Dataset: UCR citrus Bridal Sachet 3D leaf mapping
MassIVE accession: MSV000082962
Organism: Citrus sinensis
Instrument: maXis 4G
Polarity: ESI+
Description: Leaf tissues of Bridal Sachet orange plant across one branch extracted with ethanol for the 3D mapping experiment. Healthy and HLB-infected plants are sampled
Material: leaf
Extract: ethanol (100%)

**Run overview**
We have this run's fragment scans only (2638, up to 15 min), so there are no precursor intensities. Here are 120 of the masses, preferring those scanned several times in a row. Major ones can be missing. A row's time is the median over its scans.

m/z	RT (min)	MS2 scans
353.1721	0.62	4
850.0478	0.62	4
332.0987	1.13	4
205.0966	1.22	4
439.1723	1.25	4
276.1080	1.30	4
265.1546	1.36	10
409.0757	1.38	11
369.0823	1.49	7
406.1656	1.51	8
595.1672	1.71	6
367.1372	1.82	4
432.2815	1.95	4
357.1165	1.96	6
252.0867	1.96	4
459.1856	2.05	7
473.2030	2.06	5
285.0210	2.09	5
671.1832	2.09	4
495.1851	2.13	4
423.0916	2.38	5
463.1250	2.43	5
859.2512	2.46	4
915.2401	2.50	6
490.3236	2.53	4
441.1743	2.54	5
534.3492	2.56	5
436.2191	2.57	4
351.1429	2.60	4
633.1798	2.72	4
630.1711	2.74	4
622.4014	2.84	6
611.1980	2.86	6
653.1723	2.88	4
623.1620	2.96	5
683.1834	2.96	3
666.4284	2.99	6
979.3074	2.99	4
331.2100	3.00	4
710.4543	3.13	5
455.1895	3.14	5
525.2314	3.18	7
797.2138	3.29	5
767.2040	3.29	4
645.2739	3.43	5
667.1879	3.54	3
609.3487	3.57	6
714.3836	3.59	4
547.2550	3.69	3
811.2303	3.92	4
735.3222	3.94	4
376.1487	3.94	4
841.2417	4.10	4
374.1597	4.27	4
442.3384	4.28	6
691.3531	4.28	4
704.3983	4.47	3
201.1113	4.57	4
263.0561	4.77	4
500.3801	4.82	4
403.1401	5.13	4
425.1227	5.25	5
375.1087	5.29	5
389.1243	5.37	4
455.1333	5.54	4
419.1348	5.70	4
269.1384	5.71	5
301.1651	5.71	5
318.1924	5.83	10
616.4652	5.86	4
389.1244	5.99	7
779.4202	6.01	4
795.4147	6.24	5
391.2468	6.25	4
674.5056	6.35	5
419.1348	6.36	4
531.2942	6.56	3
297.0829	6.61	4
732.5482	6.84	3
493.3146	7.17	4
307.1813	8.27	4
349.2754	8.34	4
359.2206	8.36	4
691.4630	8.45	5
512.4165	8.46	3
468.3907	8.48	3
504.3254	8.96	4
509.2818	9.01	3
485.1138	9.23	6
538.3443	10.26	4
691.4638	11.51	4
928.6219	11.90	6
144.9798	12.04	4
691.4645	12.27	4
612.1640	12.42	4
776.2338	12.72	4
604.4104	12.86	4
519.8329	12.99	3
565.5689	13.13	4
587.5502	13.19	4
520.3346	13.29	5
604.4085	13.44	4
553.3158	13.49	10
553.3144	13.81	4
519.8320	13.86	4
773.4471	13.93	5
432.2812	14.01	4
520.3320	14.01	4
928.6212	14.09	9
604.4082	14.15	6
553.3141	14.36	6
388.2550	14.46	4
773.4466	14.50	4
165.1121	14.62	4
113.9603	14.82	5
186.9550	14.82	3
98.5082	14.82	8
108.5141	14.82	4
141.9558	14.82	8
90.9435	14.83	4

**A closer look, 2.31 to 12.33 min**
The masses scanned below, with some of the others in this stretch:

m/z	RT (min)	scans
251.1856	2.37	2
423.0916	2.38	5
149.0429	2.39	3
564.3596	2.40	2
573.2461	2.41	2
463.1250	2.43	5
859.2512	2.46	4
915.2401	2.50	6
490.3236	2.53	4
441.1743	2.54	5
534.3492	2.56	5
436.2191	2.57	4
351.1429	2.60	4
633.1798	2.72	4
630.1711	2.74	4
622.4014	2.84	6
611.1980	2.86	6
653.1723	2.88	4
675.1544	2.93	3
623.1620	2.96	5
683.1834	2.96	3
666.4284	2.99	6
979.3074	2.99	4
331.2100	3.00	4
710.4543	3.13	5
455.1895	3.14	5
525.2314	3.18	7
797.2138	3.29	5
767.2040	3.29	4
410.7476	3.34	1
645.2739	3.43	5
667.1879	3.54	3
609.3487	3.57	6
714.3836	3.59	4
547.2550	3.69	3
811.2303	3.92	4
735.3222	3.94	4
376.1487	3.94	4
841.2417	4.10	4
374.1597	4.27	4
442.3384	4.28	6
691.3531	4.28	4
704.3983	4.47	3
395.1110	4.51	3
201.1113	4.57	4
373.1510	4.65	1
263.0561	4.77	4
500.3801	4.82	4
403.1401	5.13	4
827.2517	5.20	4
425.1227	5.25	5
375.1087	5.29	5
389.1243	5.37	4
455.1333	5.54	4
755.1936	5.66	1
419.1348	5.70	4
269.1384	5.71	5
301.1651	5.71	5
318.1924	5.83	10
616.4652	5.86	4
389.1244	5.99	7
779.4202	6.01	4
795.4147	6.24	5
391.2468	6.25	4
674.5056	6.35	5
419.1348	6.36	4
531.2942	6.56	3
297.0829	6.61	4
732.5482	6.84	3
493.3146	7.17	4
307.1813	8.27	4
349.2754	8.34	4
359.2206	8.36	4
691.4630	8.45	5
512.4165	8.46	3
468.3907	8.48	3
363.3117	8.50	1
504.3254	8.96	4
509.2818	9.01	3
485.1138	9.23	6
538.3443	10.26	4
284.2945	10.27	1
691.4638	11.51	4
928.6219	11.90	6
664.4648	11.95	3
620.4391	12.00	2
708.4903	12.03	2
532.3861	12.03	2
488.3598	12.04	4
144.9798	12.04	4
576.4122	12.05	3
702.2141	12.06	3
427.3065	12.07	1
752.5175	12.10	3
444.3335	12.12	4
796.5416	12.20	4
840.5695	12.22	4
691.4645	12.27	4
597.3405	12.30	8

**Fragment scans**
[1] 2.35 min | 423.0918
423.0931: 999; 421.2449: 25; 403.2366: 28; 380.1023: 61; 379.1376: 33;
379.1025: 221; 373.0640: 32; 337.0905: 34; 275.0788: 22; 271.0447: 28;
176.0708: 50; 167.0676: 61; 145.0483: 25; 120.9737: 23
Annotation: Mass differences fit CO2 to 379.1025, C3H2O3 to 337.0905.

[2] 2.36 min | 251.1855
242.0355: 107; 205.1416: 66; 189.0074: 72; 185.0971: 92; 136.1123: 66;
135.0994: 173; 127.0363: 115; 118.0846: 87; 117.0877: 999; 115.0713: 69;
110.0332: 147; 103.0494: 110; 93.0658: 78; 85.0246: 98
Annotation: Best ion formula, uncertain: C12H27O5+. A better scan would help confirm this. Some main peaks are unassigned, so the spectrum may be mixed.

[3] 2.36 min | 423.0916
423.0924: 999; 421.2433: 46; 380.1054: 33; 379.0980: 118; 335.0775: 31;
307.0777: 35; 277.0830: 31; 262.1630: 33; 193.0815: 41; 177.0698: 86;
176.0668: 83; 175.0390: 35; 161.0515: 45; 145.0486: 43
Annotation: Best ion formula, uncertain: C17H20NaO11+. A better scan would help confirm this. (p = 0.80).
Peaks: 145.0486 = C6H9O4+; 175.0390 = C10H7O3+; 177.0698 = C14H9+; 193.0815 = C9H14NaO3+; 335.0775 = C16H15O8+; 379.0980 = C16H20NaO9+ loss of CO2; 423.0924 = C17H20NaO11+ (precursor)

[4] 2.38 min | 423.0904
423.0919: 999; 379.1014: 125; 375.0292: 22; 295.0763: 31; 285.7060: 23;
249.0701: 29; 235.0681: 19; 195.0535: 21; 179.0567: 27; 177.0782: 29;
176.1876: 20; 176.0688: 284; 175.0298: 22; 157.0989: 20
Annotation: Best ion formula, uncertain: C17H20NaO11+. A better scan would help confirm this. (p = 0.80).
Peaks: 249.0701 = C11H14NaO5+ loss of C6H6O6; 295.0763 = C12H16NaO7+ loss of C5H4O4; 379.1014 = C16H20NaO9+ loss of CO2; 423.0919 = C17H20NaO11+ (precursor)

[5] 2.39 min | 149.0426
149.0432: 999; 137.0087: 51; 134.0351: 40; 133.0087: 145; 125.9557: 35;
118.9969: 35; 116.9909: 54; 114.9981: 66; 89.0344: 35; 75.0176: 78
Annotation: Best ion formula, uncertain: C4H6N4NaO+. A better scan would help confirm this.

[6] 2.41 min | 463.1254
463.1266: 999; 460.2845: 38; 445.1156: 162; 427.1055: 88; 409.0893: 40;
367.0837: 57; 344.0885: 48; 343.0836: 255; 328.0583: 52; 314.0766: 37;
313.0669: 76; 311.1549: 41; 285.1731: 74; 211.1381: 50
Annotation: Composition C22H23O11+; not identified further. A better scan would help confirm this.

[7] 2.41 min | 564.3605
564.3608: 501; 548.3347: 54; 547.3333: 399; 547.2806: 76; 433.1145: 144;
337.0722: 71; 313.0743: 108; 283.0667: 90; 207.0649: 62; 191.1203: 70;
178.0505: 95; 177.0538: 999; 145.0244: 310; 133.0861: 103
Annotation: Likely dodecaethylene glycol, OCCOCCOCCOCCOCCOCCOCCOCCOCCOCCOCCOCCO (C24H50O13, [M+NH4]+). A better scan would help confirm this. (p = 0.78).
Ranked candidates for C24H50O13 [M+NH4]+: 78% dodecaethylene glycol, OCCOCCOCCOCCOCCOCCOCCOCCOCCOCCOCCOCCO; 22% other
Peaks: 133.0861 = C6H13O3+ from *CCOCCOCCO; 177.0538 = C10H9O3+; 178.0505 = C9H8NO3+; 207.0649 = C11H11O4+; 283.0667 = C9H15O10+; 547.3333 = C24H51O13+ loss of NH3; 564.3608 = C24H54NO13+ (precursor)

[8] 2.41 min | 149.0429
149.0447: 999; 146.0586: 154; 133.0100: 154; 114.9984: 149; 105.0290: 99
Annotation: Best ion formula, uncertain: C5H9O5+. A better scan would help confirm this.

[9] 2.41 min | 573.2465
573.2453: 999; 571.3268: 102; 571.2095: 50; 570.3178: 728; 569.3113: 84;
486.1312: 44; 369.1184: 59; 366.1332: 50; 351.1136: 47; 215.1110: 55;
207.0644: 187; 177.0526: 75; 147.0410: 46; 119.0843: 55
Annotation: Best ion formula, uncertain: C29H37N2O10+. A better scan would help confirm this.

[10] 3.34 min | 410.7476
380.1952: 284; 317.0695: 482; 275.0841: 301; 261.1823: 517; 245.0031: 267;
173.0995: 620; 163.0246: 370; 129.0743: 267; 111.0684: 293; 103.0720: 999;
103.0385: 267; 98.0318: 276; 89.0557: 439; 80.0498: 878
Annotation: Fragments with one fitting formula: 103.0385 C4H7O3+, 80.0498 C5H6N+.

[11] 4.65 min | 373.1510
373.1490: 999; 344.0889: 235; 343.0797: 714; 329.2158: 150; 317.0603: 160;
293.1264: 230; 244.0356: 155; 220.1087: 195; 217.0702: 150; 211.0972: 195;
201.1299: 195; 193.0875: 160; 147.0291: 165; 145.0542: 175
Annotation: Mass differences fit C6H10O5 to 211.0972, C6H12O6 to 193.0875.

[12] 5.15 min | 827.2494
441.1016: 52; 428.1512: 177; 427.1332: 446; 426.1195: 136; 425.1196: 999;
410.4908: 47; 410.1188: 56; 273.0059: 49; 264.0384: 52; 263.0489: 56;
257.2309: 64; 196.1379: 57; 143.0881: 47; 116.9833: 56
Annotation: Best ion formula, uncertain: C39H43N2O18+. (p = 0.57)

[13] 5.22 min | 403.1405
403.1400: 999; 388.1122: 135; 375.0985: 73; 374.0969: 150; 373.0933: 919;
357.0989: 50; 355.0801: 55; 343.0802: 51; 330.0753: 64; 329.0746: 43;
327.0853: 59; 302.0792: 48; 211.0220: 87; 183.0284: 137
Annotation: C21H22O8, [M+H]+: Nobiletin or an isomer (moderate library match). COc1ccc(-c2cc(=O)c3c(OC)c(OC)c(OC)c(OC)c3o2)cc1OC. Belongs to Phenylpropanoids and polyketides / Flavonoids.
Peaks: 183.0284 = C8H7O5+; 211.0220 = C9H7O6+ loss of C12H16O2; 327.0853 = C18H15O6+ loss of C3H8O2; 343.0802 = C18H15O7+ loss of C3H8O; 355.0801 = C19H15O7+; 373.0933 = C19H17O8+ loss of C2H6; 403.1400 = C21H23O8+ (precursor)

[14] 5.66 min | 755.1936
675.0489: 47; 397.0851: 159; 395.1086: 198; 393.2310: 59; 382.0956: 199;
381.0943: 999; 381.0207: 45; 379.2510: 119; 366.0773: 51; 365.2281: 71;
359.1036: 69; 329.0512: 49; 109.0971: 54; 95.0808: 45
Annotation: Candidate ion formulas, none certain: C35H35N2O17+, score 0.08.

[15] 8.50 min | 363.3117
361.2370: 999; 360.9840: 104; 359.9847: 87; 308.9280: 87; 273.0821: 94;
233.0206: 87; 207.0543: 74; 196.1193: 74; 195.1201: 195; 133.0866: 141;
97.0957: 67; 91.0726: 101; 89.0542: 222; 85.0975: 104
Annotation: Best ion formula, uncertain: C20H43O5+. Another ion of the same compound would help confirm this. Some main peaks are unassigned, so the spectrum may be mixed.

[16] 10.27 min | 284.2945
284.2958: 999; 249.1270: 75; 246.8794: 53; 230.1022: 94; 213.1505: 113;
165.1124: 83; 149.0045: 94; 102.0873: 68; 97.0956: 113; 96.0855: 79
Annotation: Best ion formula, uncertain: C18H38NO+.

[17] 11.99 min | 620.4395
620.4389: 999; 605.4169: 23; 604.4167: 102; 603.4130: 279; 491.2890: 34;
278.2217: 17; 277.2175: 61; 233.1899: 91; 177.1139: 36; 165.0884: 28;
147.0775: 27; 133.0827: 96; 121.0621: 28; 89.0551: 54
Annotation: Tentatively Igepal CA, CC(C)(C)CC(C)(C)c1ccc(OCCOCCOCCOCCOCCOCCOCCOCCOCCO)cc1 (C32H58O10, [M+NH4]+). (p = 0.60). Class: Benzene and substituted derivatives.
Ranked candidates for C32H58O10 [M+NH4]+: 60% Igepal CA, CC(C)(C)CC(C)(C)c1ccc(OCCOCCOCCOCCOCCOCCOCCOCCOCCO)cc1; 13% CCCCCCCCc1ccc(OCCOCCOCCOCCOCCOCCOCCOCCOCCO)cc1; 27% other
Peaks: 233.1899 = C16H25O+; 277.2175 = C18H29O2+; 603.4130 = C32H59O10+ loss of NH3; 620.4389 = C32H62NO10+ (precursor)

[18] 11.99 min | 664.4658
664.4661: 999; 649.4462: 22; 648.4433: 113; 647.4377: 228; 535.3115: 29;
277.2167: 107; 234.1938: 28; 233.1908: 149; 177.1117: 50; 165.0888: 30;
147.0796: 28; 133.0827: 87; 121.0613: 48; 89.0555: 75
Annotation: Tentatively Oxtoxynol-10, CC(C)(C)CC(C)(C)c1ccc(OCCOCCOCCOCCOCCOCCOCCOCCOCCOCCO)cc1 (C34H62O11, [M+NH4]+). (p = 0.60). Class: Benzene and substituted derivatives.
Ranked candidates for C34H62O11 [M+NH4]+: 60% Oxtoxynol-10, CC(C)(C)CC(C)(C)c1ccc(OCCOCCOCCOCCOCCOCCOCCOCCOCCOCCO)cc1; 10% CCCCCCCCc1ccc(OCCOCCOCCOCCOCCOCCOCCOCCOCCOCCO)cc1; 4% CCCCCC(C)(C)c1ccc(OCCOCCOCCOCCOCCOCCOCCOCCOCCOCCO)cc1; 26% other
Peaks: 147.0796 = C10H11O+; 165.0888 = C10H13O2+; 177.1117 = C8H17O4+; 233.1908 = C16H25O+; 277.2167 = C18H29O2+; 535.3115 = C26H47O11+ loss of C8H19N; 647.4377 = C34H63O11+ loss of NH3; 664.4661 = C34H66NO11+ (precursor)

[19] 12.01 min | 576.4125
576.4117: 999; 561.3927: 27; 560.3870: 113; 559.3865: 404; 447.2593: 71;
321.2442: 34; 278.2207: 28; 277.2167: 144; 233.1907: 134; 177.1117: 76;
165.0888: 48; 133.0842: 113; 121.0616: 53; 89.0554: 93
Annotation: Likely Anapoe-X-114, CC(C)(C)CC(C)(C)c1ccc(OCCOCCOCCOCCOCCOCCOCCOCCO)cc1 (C30H54O9, [M+NH4]+). (p = 0.75). Class: Benzene and substituted derivatives.
Ranked candidates for C30H54O9 [M+NH4]+: 75% Anapoe-X-114, CC(C)(C)CC(C)(C)c1ccc(OCCOCCOCCOCCOCCOCCOCCOCCO)cc1; 4% CCCCCCCCc1ccc(OCCOCCOCCOCCOCCOCCOCCOCCO)cc1; 21% other
Peaks: 133.0842 = C6H13O3+ from *CCOCCOCCO; 165.0888 = C10H13O2+; 177.1117 = C8H17O4+ from *CCOCCOCCOCCO; 233.1907 = C16H25O+ from *CCOc1ccc(C(C)(C)CC(C)(C)C)cc1; 277.2167 = C18H29O2+ from *CCOCCOc1ccc(C(C)(C)CC(C)(C)C)cc1; 447.2593 = C22H39O9+ from *c1ccc(OCCOCCOCCOCCOCCOCCOCCOCCO)cc1; 559.3865 = C30H55O9+ loss of NH3; 576.4117 = C30H58NO9+ (precursor)

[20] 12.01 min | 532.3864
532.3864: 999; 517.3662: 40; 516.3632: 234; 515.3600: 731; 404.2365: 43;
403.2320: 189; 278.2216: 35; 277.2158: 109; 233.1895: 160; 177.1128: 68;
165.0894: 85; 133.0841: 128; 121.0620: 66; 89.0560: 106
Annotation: Likely CC(C)(C)CC(C)(C)c1ccc(OCCOCCOCCOCCOCCOCCOCCO)cc1 (C28H50O8, [M+NH4]+). (p = 0.76). Class: Benzene and substituted derivatives.
Ranked candidates for C28H50O8 [M+NH4]+: 76% CC(C)(C)CC(C)(C)c1ccc(OCCOCCOCCOCCOCCOCCOCCO)cc1; 4% CCCCCC(C)(C)c1ccc(OCCOCCOCCOCCOCCOCCOCCO)cc1; 20% other
Peaks: 165.0894 = C10H13O2+; 233.1895 = C16H25O+ from *CCOc1ccc(C(C)(C)CC(C)(C)C)cc1; 277.2158 = C18H29O2+ from *CCOCCOc1ccc(C(C)(C)CC(C)(C)C)cc1; 403.2320 = C20H35O8+ from *c1ccc(OCCOCCOCCOCCOCCOCCOCCO)cc1; 515.3600 = C28H51O8+ loss of NH3; 532.3864 = C28H54NO8+ (precursor)

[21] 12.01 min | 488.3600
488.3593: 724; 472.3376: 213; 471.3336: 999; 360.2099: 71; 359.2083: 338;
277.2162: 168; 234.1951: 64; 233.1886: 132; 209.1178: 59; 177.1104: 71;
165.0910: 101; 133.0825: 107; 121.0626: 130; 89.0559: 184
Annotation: Likely CC(C)(C)CC(C)(C)c1ccc(OCCOCCOCCOCCOCCOCCO)cc1 (C26H46O7, [M+NH4]+). (p = 0.76). Class: Benzene and substituted derivatives.
Ranked candidates for C26H46O7 [M+NH4]+: 76% CC(C)(C)CC(C)(C)c1ccc(OCCOCCOCCOCCOCCOCCO)cc1; 24% other
Peaks: 165.0910 = C10H13O2+; 209.1178 = C12H17O3+; 233.1886 = C16H25O+ from *CCOc1ccc(C(C)(C)CC(C)(C)C)cc1; 359.2083 = C18H31O7+ from *c1ccc(OCCOCCOCCOCCOCCOCCO)cc1; 471.3336 = C26H47O7+ loss of NH3; 488.3593 = C26H50NO7+ (precursor)

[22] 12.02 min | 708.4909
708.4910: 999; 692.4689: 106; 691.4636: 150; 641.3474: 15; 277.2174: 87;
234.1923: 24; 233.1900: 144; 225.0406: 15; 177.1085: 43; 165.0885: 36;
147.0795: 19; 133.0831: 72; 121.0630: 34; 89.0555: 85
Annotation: Tentatively Octoxynol-11, CC(C)(C)CC(C)(C)c1ccc(OCCOCCOCCOCCOCCOCCOCCOCCOCCOCCOCCO)cc1 (C36H66O12, [M+NH4]+). (p = 0.50).
Ranked candidates for C36H66O12 [M+NH4]+: 50% Octoxynol-11, CC(C)(C)CC(C)(C)c1ccc(OCCOCCOCCOCCOCCOCCOCCOCCOCCOCCOCCO)cc1; 11% CCCCCCCCc1ccc(OCCOCCOCCOCCOCCOCCOCCOCCOCCOCCOCCO)cc1; 39% other
Peaks: 121.0630 = C8H9O+; 147.0795 = C10H11O+; 233.1900 = C16H25O+; 277.2174 = C18H29O2+; 691.4636 = C36H67O12+ loss of NH3; 708.4910 = C36H70NO12+ (precursor)

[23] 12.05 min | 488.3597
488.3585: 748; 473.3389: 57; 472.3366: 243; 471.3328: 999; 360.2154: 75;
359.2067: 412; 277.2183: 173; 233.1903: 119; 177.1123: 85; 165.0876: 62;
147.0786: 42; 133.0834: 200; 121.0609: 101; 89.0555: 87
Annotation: Likely CC(C)(C)CC(C)(C)c1ccc(OCCOCCOCCOCCOCCOCCO)cc1 (C26H46O7, [M+NH4]+). (p = 0.76). Class: Benzene and substituted derivatives.
Ranked candidates for C26H46O7 [M+NH4]+: 76% CC(C)(C)CC(C)(C)c1ccc(OCCOCCOCCOCCOCCOCCO)cc1; 24% other
Peaks: 147.0786 = C10H11O+; 233.1903 = C16H25O+ from *CCOc1ccc(C(C)(C)CC(C)(C)C)cc1; 359.2067 = C18H31O7+ from *c1ccc(OCCOCCOCCOCCOCCOCCO)cc1; 471.3328 = C26H47O7+ loss of NH3; 488.3585 = C26H50NO7+ (precursor)

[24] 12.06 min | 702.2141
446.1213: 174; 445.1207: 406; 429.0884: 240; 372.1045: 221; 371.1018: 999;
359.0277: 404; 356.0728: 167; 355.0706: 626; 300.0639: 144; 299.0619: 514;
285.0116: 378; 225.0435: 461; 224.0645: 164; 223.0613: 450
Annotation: Likely siloxane background ion. (p = 0.95)

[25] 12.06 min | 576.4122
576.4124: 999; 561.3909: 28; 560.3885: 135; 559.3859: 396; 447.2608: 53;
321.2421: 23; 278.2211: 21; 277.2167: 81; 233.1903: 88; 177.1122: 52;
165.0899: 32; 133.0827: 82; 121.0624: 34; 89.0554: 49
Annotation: Likely Anapoe-X-114, CC(C)(C)CC(C)(C)c1ccc(OCCOCCOCCOCCOCCOCCOCCOCCO)cc1 (C30H54O9, [M+NH4]+). (p = 0.75). Class: Benzene and substituted derivatives.
Ranked candidates for C30H54O9 [M+NH4]+: 75% Anapoe-X-114, CC(C)(C)CC(C)(C)c1ccc(OCCOCCOCCOCCOCCOCCOCCOCCO)cc1; 4% CCCCCCCCc1ccc(OCCOCCOCCOCCOCCOCCOCCOCCO)cc1; 21% other
Peaks: 165.0899 = C10H13O2+; 177.1122 = C8H17O4+ from *CCOCCOCCOCCO; 233.1903 = C16H25O+ from *CCOc1ccc(C(C)(C)CC(C)(C)C)cc1; 277.2167 = C18H29O2+ from *CCOCCOc1ccc(C(C)(C)CC(C)(C)C)cc1; 447.2608 = C22H39O9+ from *c1ccc(OCCOCCOCCOCCOCCOCCOCCOCCO)cc1; 559.3859 = C30H55O9+ loss of NH3; 576.4124 = C30H58NO9+ (precursor)

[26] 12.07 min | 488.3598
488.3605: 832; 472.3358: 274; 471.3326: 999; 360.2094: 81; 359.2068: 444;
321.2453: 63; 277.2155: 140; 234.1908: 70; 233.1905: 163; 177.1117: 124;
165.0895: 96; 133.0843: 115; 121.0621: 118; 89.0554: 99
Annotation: Likely CC(C)(C)CC(C)(C)c1ccc(OCCOCCOCCOCCOCCOCCO)cc1 (C26H46O7, [M+NH4]+). (p = 0.76). Class: Benzene and substituted derivatives.
Ranked candidates for C26H46O7 [M+NH4]+: 76% CC(C)(C)CC(C)(C)c1ccc(OCCOCCOCCOCCOCCOCCO)cc1; 24% other
Peaks: 165.0895 = C10H13O2+; 233.1905 = C16H25O+ from *CCOc1ccc(C(C)(C)CC(C)(C)C)cc1; 359.2068 = C18H31O7+ from *c1ccc(OCCOCCOCCOCCOCCOCCO)cc1; 471.3326 = C26H47O7+ loss of NH3; 488.3605 = C26H50NO7+ (precursor)

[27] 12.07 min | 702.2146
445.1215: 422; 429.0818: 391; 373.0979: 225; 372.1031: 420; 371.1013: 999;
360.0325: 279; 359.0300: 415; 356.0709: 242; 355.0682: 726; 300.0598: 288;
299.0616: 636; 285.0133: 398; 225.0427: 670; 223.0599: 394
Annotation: Likely siloxane background ion. (p = 0.95)

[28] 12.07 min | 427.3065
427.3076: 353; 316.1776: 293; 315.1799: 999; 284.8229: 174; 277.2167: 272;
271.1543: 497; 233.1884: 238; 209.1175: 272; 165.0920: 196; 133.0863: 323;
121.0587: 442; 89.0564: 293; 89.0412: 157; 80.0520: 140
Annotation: Best ion formula, uncertain: C24H43O6+. Another ion of the same compound would help confirm this. (p = 0.84).
Peaks: 165.0920 = C10H13O2+; 209.1175 = C12H17O3+; 233.1884 = C16H25O+ loss of C8H18O5; 271.1543 = C14H23O5+ loss of C10H20O; 277.2167 = C18H29O2+ loss of C6H14O4; 315.1799 = C16H27O6+ loss of C8H16; 427.3076 = C24H43O6+ (precursor)

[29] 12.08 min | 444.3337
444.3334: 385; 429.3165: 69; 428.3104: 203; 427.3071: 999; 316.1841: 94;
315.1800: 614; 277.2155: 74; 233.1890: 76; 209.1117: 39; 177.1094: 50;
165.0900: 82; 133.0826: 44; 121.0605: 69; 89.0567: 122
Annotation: Likely CC(C)(C)CC(C)(C)c1ccc(OCCOCCOCCOCCOCCO)cc1 (C24H42O6, [M+NH4]+). (p = 0.75). Class: Benzene and substituted derivatives.
Ranked candidates for C24H42O6 [M+NH4]+: 75% CC(C)(C)CC(C)(C)c1ccc(OCCOCCOCCOCCOCCO)cc1; 5% CCCCCC(C)(C)c1ccc(OCCOCCOCCOCCOCCO)cc1; 20% other
Peaks: 165.0900 = C10H13O2+; 233.1890 = C16H25O+ from *CCOc1ccc(C(C)(C)CC(C)(C)C)cc1; 315.1800 = C16H27O6+ from *c1ccc(OCCOCCOCCOCCOCCO)cc1; 427.3071 = C24H43O6+ loss of NH3; 444.3334 = C24H46NO6+ (precursor)

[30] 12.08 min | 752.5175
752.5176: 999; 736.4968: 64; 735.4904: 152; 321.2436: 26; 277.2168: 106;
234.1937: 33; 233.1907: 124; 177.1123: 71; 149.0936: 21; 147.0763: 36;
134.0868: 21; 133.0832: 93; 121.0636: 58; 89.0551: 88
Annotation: Tentatively CC(C)(C)CC(C)(C)c1ccc(OCCOCCOCCOCCOCCOCCOCCOCCOCCOCCOCCOCCO)cc1 or a related isomer (C38H70O13, [M+NH4]+). (p = 0.52).
Ranked candidates for C38H70O13 [M+NH4]+: 47% CC(C)(C)CC(C)(C)c1ccc(OCCOCCOCCOCCOCCOCCOCCOCCOCCOCCOCCOCCO)cc1; 12% CCCCCCCCc1ccc(OCCOCCOCCOCCOCCOCCOCCOCCOCCOCCOCCOCCO)cc1; 41% other
Peaks: 121.0636 = C8H9O+; 177.1123 = C8H17O4+; 233.1907 = C16H25O+; 277.2168 = C18H29O2+; 735.4904 = C38H71O13+ loss of NH3; 752.5176 = C38H74NO13+ (precursor)

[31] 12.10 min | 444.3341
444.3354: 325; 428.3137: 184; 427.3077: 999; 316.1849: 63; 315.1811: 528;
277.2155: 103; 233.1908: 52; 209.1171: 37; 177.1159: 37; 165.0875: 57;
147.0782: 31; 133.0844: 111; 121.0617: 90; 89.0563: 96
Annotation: Likely CC(C)(C)CC(C)(C)c1ccc(OCCOCCOCCOCCOCCO)cc1 (C24H42O6, [M+NH4]+). (p = 0.75). Class: Benzene and substituted derivatives.
Ranked candidates for C24H42O6 [M+NH4]+: 75% CC(C)(C)CC(C)(C)c1ccc(OCCOCCOCCOCCOCCO)cc1; 5% CCCCCC(C)(C)c1ccc(OCCOCCOCCOCCOCCO)cc1; 20% other
Peaks: 233.1908 = C16H25O+ from *CCOc1ccc(C(C)(C)CC(C)(C)C)cc1; 315.1811 = C16H27O6+ from *c1ccc(OCCOCCOCCOCCOCCO)cc1; 427.3077 = C24H43O6+ loss of NH3; 444.3354 = C24H46NO6+ (precursor)

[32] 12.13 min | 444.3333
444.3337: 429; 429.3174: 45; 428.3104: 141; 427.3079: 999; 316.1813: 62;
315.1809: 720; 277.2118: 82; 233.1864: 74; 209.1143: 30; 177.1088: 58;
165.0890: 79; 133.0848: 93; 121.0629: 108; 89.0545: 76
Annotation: Likely CC(C)(C)CC(C)(C)c1ccc(OCCOCCOCCOCCOCCO)cc1 (C24H42O6, [M+NH4]+). (p = 0.75). Class: Benzene and substituted derivatives.
Ranked candidates for C24H42O6 [M+NH4]+: 75% CC(C)(C)CC(C)(C)c1ccc(OCCOCCOCCOCCOCCO)cc1; 5% CCCCCC(C)(C)c1ccc(OCCOCCOCCOCCOCCO)cc1; 20% other
Peaks: 121.0629 = C8H9O+; 165.0890 = C10H13O2+; 315.1809 = C16H27O6+ from *c1ccc(OCCOCCOCCOCCOCCO)cc1; 427.3079 = C24H43O6+ loss of NH3; 444.3337 = C24H46NO6+ (precursor)

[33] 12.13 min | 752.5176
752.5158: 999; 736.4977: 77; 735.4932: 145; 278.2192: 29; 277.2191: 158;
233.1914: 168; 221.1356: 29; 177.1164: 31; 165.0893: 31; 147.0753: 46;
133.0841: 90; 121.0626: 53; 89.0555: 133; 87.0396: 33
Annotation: Composition C38H74NO13+; not identified further.

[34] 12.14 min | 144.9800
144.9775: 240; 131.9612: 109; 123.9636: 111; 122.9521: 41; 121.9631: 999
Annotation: Likely inorganic or metal-containing ion. A better scan would help confirm this. (p = 0.72)

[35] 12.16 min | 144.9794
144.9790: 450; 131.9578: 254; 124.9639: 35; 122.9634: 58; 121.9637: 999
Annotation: Likely inorganic or metal-containing ion. A better scan would help confirm this. (p = 0.72)

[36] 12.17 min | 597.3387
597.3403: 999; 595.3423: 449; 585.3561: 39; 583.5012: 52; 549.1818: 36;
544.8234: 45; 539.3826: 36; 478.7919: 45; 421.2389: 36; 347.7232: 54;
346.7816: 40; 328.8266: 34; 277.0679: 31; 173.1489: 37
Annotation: Composition C30H54KO9+; not identified further. Another ion of the same compound would help confirm this.

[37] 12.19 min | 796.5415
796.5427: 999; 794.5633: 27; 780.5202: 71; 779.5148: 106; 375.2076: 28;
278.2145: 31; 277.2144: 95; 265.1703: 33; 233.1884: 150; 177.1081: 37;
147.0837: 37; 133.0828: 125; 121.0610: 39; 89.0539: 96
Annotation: Best ion formula, uncertain: C40H78NO14+. (p = 0.57).
Ranked candidates for C40H74O14 [M+NH4]+: 14% Triton X-100.13, CC(C)(C)CC(C)(C)c1ccc(OCCOCCOCCOCCOCCOCCOCCOCCOCCOCCOCCOCCOCCO)cc1; 4% CCCCCCCCc1ccc(OCCOCCOCCOCCOCCOCCOCCOCCOCCOCCOCCOCCOCCO)cc1; 82% other
Peaks: 233.1884 = C16H25O+; 277.2144 = C18H29O2+; 375.2076 = C29H27+; 779.5148 = C40H75O14+ loss of NH3; 796.5427 = C40H78NO14+ (precursor)

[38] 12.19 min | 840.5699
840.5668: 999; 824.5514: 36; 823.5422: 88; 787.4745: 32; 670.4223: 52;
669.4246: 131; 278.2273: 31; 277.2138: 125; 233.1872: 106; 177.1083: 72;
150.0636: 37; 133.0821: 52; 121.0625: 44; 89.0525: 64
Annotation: Composition C42H82NO15+; not identified further. A better scan would help confirm this. (p = 0.92).
Peaks: 233.1872 = C16H25O+; 277.2138 = C18H29O2+; 823.5422 = C42H79O15+ loss of NH3; 840.5668 = C42H82NO15+ (precursor)

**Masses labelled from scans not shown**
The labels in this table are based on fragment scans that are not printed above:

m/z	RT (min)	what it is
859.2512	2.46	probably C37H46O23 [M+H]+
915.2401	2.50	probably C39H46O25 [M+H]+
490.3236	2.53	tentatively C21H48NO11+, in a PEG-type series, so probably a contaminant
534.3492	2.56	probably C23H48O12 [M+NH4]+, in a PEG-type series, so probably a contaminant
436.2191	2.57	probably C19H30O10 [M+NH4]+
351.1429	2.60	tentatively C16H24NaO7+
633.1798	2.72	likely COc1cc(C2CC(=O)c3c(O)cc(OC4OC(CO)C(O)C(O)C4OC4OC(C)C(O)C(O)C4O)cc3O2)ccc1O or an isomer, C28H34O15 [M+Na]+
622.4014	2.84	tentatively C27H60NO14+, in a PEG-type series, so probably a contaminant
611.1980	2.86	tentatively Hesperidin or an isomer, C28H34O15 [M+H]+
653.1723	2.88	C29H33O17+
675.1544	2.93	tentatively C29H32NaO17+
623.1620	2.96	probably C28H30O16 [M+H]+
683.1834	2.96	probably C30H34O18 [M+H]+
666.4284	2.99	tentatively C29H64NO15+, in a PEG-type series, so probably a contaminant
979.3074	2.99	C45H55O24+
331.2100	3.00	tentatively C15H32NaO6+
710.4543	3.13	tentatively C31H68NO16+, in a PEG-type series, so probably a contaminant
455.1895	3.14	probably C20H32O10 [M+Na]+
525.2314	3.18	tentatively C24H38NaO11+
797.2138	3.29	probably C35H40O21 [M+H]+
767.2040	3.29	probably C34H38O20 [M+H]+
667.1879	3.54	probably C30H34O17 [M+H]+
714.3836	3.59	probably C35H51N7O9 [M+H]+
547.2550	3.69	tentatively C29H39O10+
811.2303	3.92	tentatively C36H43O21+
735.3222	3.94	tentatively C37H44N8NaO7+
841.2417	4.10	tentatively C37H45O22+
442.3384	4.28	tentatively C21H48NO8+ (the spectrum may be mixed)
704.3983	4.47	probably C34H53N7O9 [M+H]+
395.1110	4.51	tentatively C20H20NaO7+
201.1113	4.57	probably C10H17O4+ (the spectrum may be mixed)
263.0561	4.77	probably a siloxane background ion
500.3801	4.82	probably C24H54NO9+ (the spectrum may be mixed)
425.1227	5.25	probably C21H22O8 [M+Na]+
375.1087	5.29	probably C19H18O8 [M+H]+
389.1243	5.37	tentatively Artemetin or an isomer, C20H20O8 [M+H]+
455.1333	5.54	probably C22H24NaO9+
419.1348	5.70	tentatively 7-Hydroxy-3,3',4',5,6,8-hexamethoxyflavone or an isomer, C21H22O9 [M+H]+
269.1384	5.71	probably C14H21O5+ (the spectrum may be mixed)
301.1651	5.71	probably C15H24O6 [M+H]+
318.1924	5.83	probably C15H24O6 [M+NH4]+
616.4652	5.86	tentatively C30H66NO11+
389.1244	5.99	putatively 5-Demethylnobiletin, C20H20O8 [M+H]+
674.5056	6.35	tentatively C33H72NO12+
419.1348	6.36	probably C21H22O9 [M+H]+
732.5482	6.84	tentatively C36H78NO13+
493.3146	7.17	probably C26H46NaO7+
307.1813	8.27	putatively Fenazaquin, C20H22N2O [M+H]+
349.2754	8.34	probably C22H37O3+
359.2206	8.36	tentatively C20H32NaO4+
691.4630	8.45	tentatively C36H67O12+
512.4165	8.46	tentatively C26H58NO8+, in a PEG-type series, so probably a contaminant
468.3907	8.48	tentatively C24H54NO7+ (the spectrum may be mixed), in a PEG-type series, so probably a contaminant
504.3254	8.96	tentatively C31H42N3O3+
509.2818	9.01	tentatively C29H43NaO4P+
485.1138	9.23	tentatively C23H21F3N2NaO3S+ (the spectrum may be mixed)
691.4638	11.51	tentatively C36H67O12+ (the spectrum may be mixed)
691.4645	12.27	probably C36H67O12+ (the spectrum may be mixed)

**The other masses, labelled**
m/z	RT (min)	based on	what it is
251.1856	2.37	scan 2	tentatively C12H27O5+ (the spectrum may be mixed)
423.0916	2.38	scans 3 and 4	tentatively C17H20NaO11+
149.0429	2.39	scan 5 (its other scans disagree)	tentatively C4H6N4NaO+
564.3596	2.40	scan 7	likely dodecaethylene glycol, C24H50O13 [M+NH4]+, usually a lab contaminant
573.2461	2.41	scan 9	tentatively C29H37N2O10+
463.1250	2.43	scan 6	probably C22H23O11+
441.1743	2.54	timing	probably [M+Na]+ of the molecule that gives 436.2191 (C19H30O10)
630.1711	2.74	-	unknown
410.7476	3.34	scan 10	unknown
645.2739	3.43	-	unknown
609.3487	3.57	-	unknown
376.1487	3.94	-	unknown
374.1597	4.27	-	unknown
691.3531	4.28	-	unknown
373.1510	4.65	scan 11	unknown
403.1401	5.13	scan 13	tentatively Nobiletin or an isomer, C21H22O8 [M+H]+
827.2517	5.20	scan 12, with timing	tentatively C39H43N2O18+, though it may just be [2M+Na]+ of the molecule that gives 403.1401 (tentatively Nobiletin or an isomer)
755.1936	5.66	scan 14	unknown
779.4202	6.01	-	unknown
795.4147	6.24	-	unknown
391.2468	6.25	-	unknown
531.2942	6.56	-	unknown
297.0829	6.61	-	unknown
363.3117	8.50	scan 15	tentatively C20H43O5+ (the spectrum may be mixed)
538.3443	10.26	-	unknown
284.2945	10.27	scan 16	tentatively C18H38NO+
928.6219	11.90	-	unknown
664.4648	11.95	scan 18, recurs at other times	tentatively Oxtoxynol-10, C34H62O11 [M+NH4]+, usually a lab contaminant (perhaps background, or a peak's tail)
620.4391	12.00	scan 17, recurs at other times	tentatively Igepal CA, C32H58O10 [M+NH4]+, usually a lab contaminant (perhaps background, or a peak's tail)
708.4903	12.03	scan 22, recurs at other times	tentatively Octoxynol-11, C36H66O12 [M+NH4]+, usually a lab contaminant (perhaps background, or a peak's tail)
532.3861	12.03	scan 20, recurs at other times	likely CC(C)(C)CC(C)(C)c1ccc(OCCOCCOCCOCCOCCOCCOCCO)cc1, C28H50O8 [M+NH4]+, usually a lab contaminant (perhaps background, or a peak's tail)
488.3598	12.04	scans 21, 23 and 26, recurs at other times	likely CC(C)(C)CC(C)(C)c1ccc(OCCOCCOCCOCCOCCOCCO)cc1, C26H46O7 [M+NH4]+, usually a lab contaminant (perhaps background, or a peak's tail)
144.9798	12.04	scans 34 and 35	probably an inorganic or metal-containing ion
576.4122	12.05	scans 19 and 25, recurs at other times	likely Anapoe-X-114, C30H54O9 [M+NH4]+, usually a lab contaminant (perhaps background, or a peak's tail)
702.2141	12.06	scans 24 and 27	probably a siloxane background ion
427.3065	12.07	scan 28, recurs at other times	tentatively C24H43O6+ (perhaps background, or a peak's tail)
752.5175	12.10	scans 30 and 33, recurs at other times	tentatively CC(C)(C)CC(C)(C)c1ccc(OCCOCCOCCOCCOCCOCCOCCOCCOCCOCCOCCOCCO)cc1 or an isomer, C38H70O13 [M+NH4]+, usually a lab contaminant (perhaps background, or a peak's tail)
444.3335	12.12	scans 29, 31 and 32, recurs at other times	likely CC(C)(C)CC(C)(C)c1ccc(OCCOCCOCCOCCOCCO)cc1, C24H42O6 [M+NH4]+, usually a lab contaminant (perhaps background, or a peak's tail)
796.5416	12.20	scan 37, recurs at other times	tentatively C40H78NO14+ (perhaps background, or a peak's tail)
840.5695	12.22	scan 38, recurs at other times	probably C42H82NO15+ (perhaps background, or a peak's tail)
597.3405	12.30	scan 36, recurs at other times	probably C30H54KO9+ (perhaps background, or a peak's tail)

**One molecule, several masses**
- At 2.57 min, 2 masses probably come from one molecule, C19H30O10: 436.2191 [M+NH4]+ and 441.1743 [M+Na]+.